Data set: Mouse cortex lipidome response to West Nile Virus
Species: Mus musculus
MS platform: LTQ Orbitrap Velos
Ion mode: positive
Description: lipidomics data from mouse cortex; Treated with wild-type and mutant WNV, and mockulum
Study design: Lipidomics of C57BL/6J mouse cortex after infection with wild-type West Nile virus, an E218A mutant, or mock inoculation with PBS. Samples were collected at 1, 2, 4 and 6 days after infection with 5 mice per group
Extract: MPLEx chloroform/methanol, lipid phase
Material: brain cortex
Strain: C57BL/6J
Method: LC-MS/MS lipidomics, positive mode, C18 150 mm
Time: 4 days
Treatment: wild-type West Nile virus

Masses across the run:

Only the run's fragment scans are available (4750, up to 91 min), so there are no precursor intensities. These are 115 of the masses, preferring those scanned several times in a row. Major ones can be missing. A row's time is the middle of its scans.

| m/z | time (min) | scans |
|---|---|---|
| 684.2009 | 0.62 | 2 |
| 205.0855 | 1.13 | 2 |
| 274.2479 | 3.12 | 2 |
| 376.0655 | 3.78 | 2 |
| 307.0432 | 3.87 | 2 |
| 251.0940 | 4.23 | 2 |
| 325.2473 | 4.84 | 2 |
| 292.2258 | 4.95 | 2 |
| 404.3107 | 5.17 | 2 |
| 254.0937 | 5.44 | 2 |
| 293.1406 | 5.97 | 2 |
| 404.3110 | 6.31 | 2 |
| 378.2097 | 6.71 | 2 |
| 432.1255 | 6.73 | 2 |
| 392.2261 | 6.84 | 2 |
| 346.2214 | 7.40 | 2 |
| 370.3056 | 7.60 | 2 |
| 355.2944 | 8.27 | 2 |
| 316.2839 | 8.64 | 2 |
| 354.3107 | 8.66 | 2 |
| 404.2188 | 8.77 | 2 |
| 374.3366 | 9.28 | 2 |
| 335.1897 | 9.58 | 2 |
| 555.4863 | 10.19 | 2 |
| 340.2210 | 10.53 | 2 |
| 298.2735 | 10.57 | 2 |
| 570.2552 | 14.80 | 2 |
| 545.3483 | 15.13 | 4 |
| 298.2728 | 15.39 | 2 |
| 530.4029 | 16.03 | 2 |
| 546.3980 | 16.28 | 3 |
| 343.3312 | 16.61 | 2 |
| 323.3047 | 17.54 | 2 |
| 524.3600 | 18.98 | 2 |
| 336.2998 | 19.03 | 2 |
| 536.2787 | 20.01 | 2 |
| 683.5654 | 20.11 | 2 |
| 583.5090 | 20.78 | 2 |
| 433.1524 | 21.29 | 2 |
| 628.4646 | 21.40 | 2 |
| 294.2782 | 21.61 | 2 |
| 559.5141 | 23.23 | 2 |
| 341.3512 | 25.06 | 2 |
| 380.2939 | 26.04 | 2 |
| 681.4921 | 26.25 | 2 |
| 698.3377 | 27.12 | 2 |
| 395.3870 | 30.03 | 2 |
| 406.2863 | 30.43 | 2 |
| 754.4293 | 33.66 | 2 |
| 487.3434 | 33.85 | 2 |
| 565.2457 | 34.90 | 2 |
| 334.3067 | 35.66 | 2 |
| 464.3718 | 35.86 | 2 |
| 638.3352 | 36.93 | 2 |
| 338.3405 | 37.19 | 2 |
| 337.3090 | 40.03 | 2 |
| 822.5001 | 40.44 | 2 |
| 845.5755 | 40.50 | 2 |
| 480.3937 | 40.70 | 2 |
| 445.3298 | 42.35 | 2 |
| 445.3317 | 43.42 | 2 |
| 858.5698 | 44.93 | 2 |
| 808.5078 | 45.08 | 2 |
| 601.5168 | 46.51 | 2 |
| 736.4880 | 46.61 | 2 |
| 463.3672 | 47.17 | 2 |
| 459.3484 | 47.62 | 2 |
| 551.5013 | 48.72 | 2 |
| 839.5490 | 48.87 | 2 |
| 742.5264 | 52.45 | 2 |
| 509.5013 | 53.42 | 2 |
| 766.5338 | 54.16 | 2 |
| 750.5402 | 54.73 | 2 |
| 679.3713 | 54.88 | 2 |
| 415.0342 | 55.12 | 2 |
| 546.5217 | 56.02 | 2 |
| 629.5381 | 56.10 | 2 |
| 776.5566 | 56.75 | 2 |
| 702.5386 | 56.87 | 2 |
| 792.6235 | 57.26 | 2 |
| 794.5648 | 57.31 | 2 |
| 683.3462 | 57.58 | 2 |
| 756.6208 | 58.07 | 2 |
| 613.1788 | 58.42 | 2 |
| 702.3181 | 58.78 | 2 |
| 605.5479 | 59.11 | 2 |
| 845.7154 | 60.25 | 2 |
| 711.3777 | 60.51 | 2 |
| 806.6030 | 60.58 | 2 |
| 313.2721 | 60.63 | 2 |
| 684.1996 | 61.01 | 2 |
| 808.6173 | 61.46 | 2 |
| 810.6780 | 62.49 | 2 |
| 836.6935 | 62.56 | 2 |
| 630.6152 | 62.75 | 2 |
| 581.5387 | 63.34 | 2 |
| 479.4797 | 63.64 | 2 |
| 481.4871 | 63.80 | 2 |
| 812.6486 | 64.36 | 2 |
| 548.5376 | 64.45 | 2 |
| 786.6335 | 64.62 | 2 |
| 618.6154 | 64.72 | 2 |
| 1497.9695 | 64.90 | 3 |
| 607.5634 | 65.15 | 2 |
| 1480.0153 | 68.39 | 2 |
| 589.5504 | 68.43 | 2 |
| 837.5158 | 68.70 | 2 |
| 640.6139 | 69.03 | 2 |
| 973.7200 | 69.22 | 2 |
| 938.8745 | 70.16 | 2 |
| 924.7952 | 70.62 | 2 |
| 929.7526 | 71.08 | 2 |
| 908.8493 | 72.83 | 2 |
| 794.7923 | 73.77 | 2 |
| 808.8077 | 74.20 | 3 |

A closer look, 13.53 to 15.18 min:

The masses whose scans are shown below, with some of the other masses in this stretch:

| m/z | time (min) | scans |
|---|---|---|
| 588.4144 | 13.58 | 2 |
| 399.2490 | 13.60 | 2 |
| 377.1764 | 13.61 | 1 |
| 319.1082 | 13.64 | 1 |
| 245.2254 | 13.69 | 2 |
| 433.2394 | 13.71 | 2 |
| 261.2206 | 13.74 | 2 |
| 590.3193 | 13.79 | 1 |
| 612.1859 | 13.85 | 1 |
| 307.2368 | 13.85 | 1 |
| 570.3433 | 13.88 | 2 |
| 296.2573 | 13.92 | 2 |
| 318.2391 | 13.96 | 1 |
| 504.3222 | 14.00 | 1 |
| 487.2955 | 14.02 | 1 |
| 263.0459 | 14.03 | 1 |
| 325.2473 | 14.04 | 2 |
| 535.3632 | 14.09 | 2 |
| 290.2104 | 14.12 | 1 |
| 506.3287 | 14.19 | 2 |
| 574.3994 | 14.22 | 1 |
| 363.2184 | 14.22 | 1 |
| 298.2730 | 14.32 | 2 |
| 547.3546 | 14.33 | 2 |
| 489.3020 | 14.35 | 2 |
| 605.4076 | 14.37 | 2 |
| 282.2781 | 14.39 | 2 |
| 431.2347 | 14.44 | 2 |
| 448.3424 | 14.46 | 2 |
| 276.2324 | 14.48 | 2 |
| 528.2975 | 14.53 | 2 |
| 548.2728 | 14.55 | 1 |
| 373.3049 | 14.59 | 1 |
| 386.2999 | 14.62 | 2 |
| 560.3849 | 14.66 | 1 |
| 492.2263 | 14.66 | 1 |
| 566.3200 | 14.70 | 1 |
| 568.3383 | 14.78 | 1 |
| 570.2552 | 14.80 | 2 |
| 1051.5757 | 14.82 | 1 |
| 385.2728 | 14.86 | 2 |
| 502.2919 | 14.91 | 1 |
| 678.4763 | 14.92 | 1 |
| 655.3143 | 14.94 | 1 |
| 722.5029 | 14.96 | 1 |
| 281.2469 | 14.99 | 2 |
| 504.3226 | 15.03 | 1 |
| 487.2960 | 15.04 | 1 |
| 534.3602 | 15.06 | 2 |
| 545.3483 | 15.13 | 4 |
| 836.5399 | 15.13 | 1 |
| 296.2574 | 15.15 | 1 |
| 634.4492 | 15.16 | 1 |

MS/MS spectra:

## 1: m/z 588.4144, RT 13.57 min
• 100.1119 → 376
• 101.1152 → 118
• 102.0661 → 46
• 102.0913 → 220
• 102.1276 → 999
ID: Candidate ion formulas, none certain: C37H54N3O3+ 0.13. By mass alone: 102.1276 C6H16N+, 102.0913 C5H12NO+, 100.1119 C6H14N+.

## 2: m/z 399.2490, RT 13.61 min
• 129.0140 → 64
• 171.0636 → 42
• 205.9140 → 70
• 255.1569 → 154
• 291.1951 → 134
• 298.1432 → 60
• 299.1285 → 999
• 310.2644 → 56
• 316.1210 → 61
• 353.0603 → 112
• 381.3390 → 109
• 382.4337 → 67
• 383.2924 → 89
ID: Best ion formula, uncertain: C18H40O7P+. A better scan would help confirm this.

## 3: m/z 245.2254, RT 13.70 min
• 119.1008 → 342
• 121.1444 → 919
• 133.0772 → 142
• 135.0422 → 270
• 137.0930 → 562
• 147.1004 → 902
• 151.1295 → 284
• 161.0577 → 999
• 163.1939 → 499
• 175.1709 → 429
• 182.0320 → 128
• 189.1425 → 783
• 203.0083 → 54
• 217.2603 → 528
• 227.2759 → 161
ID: The ion is C18H29+. A better scan would help confirm this. Much of the strong signal is not assigned to this ion.

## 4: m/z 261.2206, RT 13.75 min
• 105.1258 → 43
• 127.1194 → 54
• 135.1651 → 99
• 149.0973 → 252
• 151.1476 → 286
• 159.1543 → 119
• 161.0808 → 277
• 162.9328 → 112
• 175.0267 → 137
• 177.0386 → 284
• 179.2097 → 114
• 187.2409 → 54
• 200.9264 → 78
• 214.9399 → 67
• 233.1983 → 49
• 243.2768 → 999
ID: The ion is C18H29O+. A better scan would help confirm this. Much of the strong signal is not assigned to this ion.

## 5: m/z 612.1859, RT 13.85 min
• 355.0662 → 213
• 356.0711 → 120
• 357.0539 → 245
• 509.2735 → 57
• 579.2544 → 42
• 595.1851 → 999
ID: Candidate ion formulas, none certain: C22H34N3O17+ 0.30.

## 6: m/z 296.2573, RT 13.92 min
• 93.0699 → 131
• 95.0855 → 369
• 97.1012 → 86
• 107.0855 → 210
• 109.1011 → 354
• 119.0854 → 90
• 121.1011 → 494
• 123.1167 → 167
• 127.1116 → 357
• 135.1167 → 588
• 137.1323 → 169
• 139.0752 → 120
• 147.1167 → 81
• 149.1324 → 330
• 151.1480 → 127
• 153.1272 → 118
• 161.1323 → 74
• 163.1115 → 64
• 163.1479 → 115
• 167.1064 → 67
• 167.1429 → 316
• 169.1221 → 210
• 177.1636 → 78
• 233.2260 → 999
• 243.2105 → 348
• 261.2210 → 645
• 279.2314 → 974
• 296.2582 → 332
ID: The ion is C18H34NO2+. Estimated probability 1.00.
Fragment ions: 93.0699 = C7H9+; 95.0855 = C7H11+; 97.1012 = C7H13+; 107.0855 = C8H11+; 109.1011 = C8H13+; 119.0854 = C9H11+; 121.1011 = C9H13+; 123.1167 = C9H15+; 127.1116 = C8H15O+; 135.1167 = C10H15+; 137.1323 = C10H17+; 139.0752 = C8H11O2+; 147.1167 = C11H15+; 149.1324 = C11H17+; 151.1480 = C11H19+; 153.1272 = C10H17O+; 161.1323 = C12H17+; 163.1479 = C12H19+; 167.1064 = C10H15O2+; 167.1429 = C11H19O+; 169.1221 = C10H17O2+; 177.1636 = C13H21+; 233.2260 = C17H29+ loss of CH5NO2; 243.2105 = C18H27+ loss of 2 H2O + NH3; 261.2210 = C18H29O+ loss of H2O + NH3; 279.2314 = C18H31O2+ loss of NH3; 296.2582 = precursor

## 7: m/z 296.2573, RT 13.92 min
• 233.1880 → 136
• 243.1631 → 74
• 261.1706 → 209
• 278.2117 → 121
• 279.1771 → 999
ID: The ion is C18H34NO2+. A better scan would help confirm this. Much of the strong signal is not assigned to this ion.

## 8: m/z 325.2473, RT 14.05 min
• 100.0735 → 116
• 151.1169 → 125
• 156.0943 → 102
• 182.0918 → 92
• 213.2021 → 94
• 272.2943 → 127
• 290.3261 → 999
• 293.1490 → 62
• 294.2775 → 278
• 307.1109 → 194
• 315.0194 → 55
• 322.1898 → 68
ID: Best ion formula, uncertain: C18H33N2O3+. A better scan would help confirm this. Much of the strong signal is not assigned to this ion.

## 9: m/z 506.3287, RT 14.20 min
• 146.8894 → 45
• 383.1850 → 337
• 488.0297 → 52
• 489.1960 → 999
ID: Best ion formula, uncertain: C29H47NO4P+. The selected precursor is its M+2 isotope peak.

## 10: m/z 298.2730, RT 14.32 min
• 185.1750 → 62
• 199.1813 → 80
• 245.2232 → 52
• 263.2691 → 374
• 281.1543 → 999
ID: The ion is C18H36NO2+. Much of the strong signal is not assigned to this ion.

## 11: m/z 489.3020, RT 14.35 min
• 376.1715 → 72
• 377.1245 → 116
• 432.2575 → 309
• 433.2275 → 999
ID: Best ion formula, uncertain: C29H44O4P+. The selected precursor is its M+2 isotope peak.

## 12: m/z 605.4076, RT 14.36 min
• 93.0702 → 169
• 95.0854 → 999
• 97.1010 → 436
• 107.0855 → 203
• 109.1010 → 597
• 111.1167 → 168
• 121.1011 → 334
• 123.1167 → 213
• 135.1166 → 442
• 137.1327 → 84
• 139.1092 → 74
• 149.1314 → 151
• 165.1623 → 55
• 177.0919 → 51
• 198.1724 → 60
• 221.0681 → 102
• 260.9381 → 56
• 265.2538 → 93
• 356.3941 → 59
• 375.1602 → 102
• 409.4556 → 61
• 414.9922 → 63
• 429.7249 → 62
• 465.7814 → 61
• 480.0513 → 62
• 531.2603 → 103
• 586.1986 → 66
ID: By mass alone: 137.1327 C10H17+, 135.1166 C10H15+, 123.1167 C9H15+, 121.1011 C9H13+, 111.1167 C8H15+, 109.1010 C8H13+, 107.0855 C8H11+, 97.1010 C7H13+, 95.0854 C7H11+, 93.0702 C7H9+.

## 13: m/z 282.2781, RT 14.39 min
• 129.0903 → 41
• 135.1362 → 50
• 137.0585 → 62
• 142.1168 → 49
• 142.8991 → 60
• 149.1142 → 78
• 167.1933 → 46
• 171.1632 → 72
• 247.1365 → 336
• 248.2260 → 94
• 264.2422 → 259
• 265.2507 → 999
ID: Best ion formula, uncertain: C18H36NO+.

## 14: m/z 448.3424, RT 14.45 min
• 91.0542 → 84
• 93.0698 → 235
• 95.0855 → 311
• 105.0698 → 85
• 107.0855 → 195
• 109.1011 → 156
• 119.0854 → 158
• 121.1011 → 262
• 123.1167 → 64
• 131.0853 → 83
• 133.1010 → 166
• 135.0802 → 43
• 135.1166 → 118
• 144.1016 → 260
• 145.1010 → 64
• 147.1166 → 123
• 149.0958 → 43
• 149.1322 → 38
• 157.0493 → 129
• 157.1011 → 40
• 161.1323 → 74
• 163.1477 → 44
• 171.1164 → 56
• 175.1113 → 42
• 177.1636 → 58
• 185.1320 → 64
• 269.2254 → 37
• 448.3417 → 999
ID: The ion is C27H46NO4+. Estimated probability 1.00.
Fragment ions: 91.0542 = C7H7+; 93.0698 = C7H9+; 95.0855 = C7H11+; 105.0698 = C8H9+; 107.0855 = C8H11+; 109.1011 = C8H13+; 119.0854 = C9H11+; 121.1011 = C9H13+; 123.1167 = C9H15+; 131.0853 = C10H11+; 133.1010 = C10H13+; 135.0802 = C9H11O+; 135.1166 = C10H15+; 144.1016 = C7H14NO2+; 145.1010 = C11H13+; 147.1166 = C11H15+; 149.0958 = C10H13O+; 149.1322 = C11H17+; 157.0493 = C7H9O4+; 157.1011 = C12H13+; 161.1323 = C12H17+; 163.1477 = C12H19+; 171.1164 = C13H15+; 175.1113 = C12H15O+; 177.1636 = C13H21+; 185.1320 = C14H17+; 269.2254 = C20H29+; 448.3417 = precursor

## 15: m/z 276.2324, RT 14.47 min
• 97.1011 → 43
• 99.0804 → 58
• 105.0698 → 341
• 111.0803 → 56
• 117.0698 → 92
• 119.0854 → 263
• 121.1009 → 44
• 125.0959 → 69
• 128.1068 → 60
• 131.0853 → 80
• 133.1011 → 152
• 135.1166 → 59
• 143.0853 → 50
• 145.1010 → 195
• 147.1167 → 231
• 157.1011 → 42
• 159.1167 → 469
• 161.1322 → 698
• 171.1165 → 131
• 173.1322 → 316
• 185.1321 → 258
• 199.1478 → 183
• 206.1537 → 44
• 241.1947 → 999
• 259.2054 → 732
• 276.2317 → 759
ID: The ion is C18H30NO+. Estimated probability 0.99.
Fragment ions: 97.1011 = C7H13+; 99.0804 = C6H11O+; 105.0698 = C8H9+; 111.0803 = C7H11O+; 117.0698 = C9H9+; 119.0854 = C9H11+; 121.1009 = C9H13+; 125.0959 = C8H13O+; 128.1068 = C7H14NO+; 131.0853 = C10H11+; 133.1011 = C10H13+; 135.1166 = C10H15+; 143.0853 = C11H11+; 145.1010 = C11H13+; 147.1167 = C11H15+; 159.1167 = C12H15+; 161.1322 = C12H17+; 173.1322 = C13H17+; 199.1478 = C15H19+; 206.1537 = C13H20NO+ loss of C5H10; 241.1947 = C18H25+ loss of H2O + NH3; 259.2054 = C18H27O+ loss of NH3; 276.2317 = precursor

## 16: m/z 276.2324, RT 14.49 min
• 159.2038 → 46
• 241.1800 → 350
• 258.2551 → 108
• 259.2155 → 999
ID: The ion is C18H30NO+. A better scan would help confirm this. Much of the strong signal is not assigned to this ion.

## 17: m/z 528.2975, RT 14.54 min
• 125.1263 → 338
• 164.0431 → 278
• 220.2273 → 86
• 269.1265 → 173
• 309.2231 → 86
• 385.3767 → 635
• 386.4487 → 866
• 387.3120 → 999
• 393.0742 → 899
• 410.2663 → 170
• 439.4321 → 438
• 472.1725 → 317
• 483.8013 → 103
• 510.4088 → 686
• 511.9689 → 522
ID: Best ion formula, uncertain: C27H45NO7P+. The selected precursor is its M+2 isotope peak.

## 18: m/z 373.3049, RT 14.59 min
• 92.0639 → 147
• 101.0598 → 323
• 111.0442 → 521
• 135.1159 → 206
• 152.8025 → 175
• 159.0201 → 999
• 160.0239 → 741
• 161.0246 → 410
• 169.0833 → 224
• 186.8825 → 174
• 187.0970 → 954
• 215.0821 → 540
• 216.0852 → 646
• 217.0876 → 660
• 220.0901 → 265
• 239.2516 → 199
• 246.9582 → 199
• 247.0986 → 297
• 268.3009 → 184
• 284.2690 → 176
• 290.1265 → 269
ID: By mass alone: 135.1159 C10H15+, 111.0442 C6H7O2+, 101.0598 C5H9O2+.

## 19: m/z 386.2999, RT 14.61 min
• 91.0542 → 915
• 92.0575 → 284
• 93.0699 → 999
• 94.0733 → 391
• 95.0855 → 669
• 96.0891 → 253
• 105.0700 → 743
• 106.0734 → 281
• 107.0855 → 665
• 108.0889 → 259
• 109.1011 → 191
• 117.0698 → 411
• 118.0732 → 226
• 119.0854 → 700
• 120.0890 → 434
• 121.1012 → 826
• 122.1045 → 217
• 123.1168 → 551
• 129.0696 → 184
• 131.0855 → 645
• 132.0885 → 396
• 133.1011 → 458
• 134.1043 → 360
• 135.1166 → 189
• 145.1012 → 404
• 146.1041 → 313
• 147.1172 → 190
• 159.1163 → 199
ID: Candidate ion formulas, none certain: C20H40N3O4+ 0.40. By mass alone: 159.1163 C12H15+, 147.1172 C11H15+, 145.1012 C11H13+, 135.1166 C10H15+, 133.1011 C10H13+, 131.0855 C10H11+, 129.0696 C10H9+, 123.1168 C9H15+, 121.1012 C9H13+, 119.0854 C9H11+, 117.0698 C9H9+, 109.1011 C8H13+, 107.0855 C8H11+, 105.0700 C8H9+, 95.0855 C7H11+, 93.0699 C7H9+, 91.0542 C7H7+.

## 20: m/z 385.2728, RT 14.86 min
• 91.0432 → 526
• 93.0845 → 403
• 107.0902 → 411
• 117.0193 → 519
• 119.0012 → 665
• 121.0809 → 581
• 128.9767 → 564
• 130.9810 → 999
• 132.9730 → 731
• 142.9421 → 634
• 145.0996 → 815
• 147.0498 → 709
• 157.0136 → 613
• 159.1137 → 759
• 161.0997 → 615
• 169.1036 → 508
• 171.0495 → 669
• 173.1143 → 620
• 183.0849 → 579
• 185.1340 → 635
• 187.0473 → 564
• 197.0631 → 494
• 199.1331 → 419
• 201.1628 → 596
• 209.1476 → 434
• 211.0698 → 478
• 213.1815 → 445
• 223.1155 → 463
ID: Best ion formula, uncertain: C25H37O3+. Much of the strong signal is not assigned to this ion.

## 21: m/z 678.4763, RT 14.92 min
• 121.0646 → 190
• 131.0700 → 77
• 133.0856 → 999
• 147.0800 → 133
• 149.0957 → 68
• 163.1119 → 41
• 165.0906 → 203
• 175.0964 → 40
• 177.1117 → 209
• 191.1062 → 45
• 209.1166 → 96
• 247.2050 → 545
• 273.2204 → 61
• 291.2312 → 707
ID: Tentatively CCCCCCCCCc1ccc(OCCOCCOCCOCCOCCOCCOCCOCCOCCOCCO)cc1 or a related isomer (C35H64O11, [M+NH4]+). Estimated probability 0.53. Class: Phenol ethers.
Chance of each structure for C35H64O11 [M+NH4]+: CCCCCCCCCc1ccc(OCCOCCOCCOCCOCCOCCOCCOCCOCCOCCO)cc1 (34%); CC(C)CC(C)CC(C)c1ccc(OCCOCCOCCOCCOCCOCCOCCOCCOCCOCCO)cc1 (6%); CCC(C)CCC(CC)c1ccc(OCCOCCOCCOCCOCCOCCOCCOCCOCCOCCO)cc1 (6%); CCCCCCC(C)(C)c1ccc(OCCOCCOCCOCCOCCOCCOCCOCCOCCOCCO)cc1 (4%); CC(C)CCCCCCc1ccc(OCCOCCOCCOCCOCCOCCOCCOCCOCCOCCO)cc1 (3%); something else (47%)
Fragment ions: 121.0646 = C8H9O+; 131.0700 = C6H11O3+; 133.0856 = C6H13O3+; 147.0800 = C10H11O+; 149.0957 = C10H13O+; 163.1119 = C11H15O+; 165.0906 = C10H13O2+; 175.0964 = C8H15O4+; 177.1117 = C8H17O4+; 191.1062 = C12H15O2+; 209.1166 = C12H17O3+; 247.2050 = C17H27O+; 273.2204 = C19H29O+; 291.2312 = C19H31O2+

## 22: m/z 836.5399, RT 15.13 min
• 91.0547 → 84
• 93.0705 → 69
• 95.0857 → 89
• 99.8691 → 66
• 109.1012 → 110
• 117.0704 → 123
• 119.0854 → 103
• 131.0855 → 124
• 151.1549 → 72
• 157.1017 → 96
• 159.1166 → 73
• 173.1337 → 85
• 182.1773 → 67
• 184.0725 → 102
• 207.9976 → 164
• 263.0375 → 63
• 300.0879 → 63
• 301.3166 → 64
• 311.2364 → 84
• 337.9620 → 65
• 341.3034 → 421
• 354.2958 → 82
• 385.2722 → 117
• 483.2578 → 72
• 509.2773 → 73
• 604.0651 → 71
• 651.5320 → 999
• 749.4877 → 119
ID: phosphatidylserine; PS 40:6; C46H78NO10P; [M+H]+.
Fragment ions: 91.0547 = C7H7+; 93.0705 = C7H9+; 95.0857 = C7H11+; 109.1012 = C8H13+; 117.0704 = C9H9+; 119.0854 = C9H11+; 131.0855 = C10H11+; 157.1017 = C12H13+; 159.1166 = C12H15+; 311.2364 = C22H31O+; 341.3034 = C21H41O3+

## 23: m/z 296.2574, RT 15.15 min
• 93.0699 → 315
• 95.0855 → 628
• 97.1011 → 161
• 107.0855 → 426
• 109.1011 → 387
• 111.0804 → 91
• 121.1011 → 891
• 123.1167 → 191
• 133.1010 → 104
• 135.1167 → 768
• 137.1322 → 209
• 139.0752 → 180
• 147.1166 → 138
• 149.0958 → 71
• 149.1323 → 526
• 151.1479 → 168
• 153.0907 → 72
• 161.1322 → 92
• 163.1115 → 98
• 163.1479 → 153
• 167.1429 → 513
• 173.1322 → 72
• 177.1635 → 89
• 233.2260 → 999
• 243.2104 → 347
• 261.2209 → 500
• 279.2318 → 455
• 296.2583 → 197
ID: The ion is C18H34NO2+. Estimated probability 1.00.
Fragment ions: 93.0699 = C7H9+; 95.0855 = C7H11+; 97.1011 = C7H13+; 107.0855 = C8H11+; 109.1011 = C8H13+; 111.0804 = C7H11O+; 121.1011 = C9H13+; 123.1167 = C9H15+; 133.1010 = C10H13+; 135.1167 = C10H15+; 137.1322 = C10H17+; 139.0752 = C8H11O2+; 147.1166 = C11H15+; 149.0958 = C10H13O+; 149.1323 = C11H17+; 151.1479 = C11H19+; 153.0907 = C9H13O2+; 161.1322 = C12H17+; 163.1479 = C12H19+; 167.1429 = C11H19O+; 177.1635 = C13H21+; 233.2260 = C17H29+ loss of CH5NO2; 243.2104 = C18H27+ loss of 2 H2O + NH3; 261.2209 = C18H29O+ loss of H2O + NH3; 279.2318 = C18H31O2+ loss of NH3; 296.2583 = precursor

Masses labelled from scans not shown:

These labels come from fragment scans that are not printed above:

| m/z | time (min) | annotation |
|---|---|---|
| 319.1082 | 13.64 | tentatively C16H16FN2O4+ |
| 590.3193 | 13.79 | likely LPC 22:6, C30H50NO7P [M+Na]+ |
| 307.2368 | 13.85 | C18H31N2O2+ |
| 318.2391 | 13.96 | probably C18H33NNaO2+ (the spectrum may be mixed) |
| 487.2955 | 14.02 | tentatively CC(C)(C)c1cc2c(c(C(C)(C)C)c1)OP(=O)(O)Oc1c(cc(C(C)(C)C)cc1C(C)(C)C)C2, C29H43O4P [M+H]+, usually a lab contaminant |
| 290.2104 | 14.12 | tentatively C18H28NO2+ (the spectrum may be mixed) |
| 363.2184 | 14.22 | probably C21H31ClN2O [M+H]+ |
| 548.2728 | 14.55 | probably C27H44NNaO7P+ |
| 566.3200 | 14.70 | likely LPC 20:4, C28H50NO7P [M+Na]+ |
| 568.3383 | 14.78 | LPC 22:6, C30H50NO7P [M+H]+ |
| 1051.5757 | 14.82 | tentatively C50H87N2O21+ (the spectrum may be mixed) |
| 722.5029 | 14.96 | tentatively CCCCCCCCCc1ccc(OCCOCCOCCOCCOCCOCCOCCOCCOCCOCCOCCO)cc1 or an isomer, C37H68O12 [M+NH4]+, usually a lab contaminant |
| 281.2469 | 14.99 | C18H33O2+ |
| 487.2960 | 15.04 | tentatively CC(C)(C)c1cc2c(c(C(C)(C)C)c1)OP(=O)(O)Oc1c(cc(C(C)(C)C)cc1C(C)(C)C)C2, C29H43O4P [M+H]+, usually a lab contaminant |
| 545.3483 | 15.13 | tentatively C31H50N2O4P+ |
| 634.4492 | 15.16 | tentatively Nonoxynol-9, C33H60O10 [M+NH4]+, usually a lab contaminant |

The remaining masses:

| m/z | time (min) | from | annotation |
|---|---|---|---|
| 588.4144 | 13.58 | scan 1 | unlabelled |
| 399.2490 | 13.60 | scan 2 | tentatively C18H40O7P+ |
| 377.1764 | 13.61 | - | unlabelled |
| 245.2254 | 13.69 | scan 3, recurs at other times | probably C18H29+ (the spectrum may be mixed) (perhaps background, or a peak's tail) |
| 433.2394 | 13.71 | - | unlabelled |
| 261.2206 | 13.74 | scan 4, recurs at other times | probably C18H29O+ (the spectrum may be mixed) (perhaps background, or a peak's tail) |
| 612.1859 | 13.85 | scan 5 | unlabelled |
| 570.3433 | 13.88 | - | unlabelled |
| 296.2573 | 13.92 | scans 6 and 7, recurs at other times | C18H34NO2+ (perhaps background, or a peak's tail) |
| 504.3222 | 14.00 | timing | probably [M+NH4]+ of the molecule that gives 487.2955 (C29H43O4P), usually a lab contaminant |
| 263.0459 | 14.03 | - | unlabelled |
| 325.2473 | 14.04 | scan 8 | tentatively C18H33N2O3+ (the spectrum may be mixed) |
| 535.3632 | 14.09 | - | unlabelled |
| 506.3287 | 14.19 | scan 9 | perhaps an isotope peak of C29H47NO4P+ |
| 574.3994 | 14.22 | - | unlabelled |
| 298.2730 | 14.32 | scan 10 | probably C18H36NO2+ (the spectrum may be mixed) |
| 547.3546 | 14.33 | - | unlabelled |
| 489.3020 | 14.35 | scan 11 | perhaps an isotope peak of C29H44O4P+ |
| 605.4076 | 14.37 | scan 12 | unlabelled |
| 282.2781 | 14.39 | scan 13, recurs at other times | tentatively C18H36NO+ (perhaps background, or a peak's tail) |
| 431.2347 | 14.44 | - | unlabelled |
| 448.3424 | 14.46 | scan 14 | C27H46NO4+ |
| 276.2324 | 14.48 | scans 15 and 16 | C18H30NO+ |
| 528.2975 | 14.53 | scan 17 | perhaps an isotope peak of C27H45NO7P+ |
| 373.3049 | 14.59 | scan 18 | unlabelled |
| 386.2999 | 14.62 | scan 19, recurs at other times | unlabelled (perhaps background, or a peak's tail) |
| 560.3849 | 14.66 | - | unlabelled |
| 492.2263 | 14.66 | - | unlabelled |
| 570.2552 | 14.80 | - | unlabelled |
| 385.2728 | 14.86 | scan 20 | tentatively C25H37O3+ (the spectrum may be mixed) |
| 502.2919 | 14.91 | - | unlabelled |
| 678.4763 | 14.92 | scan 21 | tentatively CCCCCCCCCc1ccc(OCCOCCOCCOCCOCCOCCOCCOCCOCCOCCO)cc1 or an isomer, C35H64O11 [M+NH4]+, usually a lab contaminant |
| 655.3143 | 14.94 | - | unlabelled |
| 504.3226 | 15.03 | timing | probably [M+NH4]+ of the molecule that gives 487.2960 (C29H43O4P), usually a lab contaminant |
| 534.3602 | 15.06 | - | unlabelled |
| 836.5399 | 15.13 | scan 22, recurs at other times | PS 40:6, C46H78NO10P [M+H]+ (perhaps background, or a peak's tail) |
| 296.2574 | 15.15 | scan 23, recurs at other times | C18H34NO2+ (perhaps background, or a peak's tail) |

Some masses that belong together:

- At 14.02 min, 2 masses probably come from one molecule, tentatively CC(C)(C)c1cc2c(c(C(C)(C)C)c1)OP(=O)(O)Oc1c(cc(C(C)(C)C)cc1C(C)(C)C)C2 (C29H43O4P), usually a lab contaminant: 487.2955 [M+H]+ and 504.3222 [M+NH4]+.
- At 15.04 min, 2 masses probably come from one molecule, tentatively CC(C)(C)c1cc2c(c(C(C)(C)C)c1)OP(=O)(O)Oc1c(cc(C(C)(C)C)cc1C(C)(C)C)C2 (C29H43O4P), usually a lab contaminant: 487.2960 [M+H]+ and 504.3226 [M+NH4]+.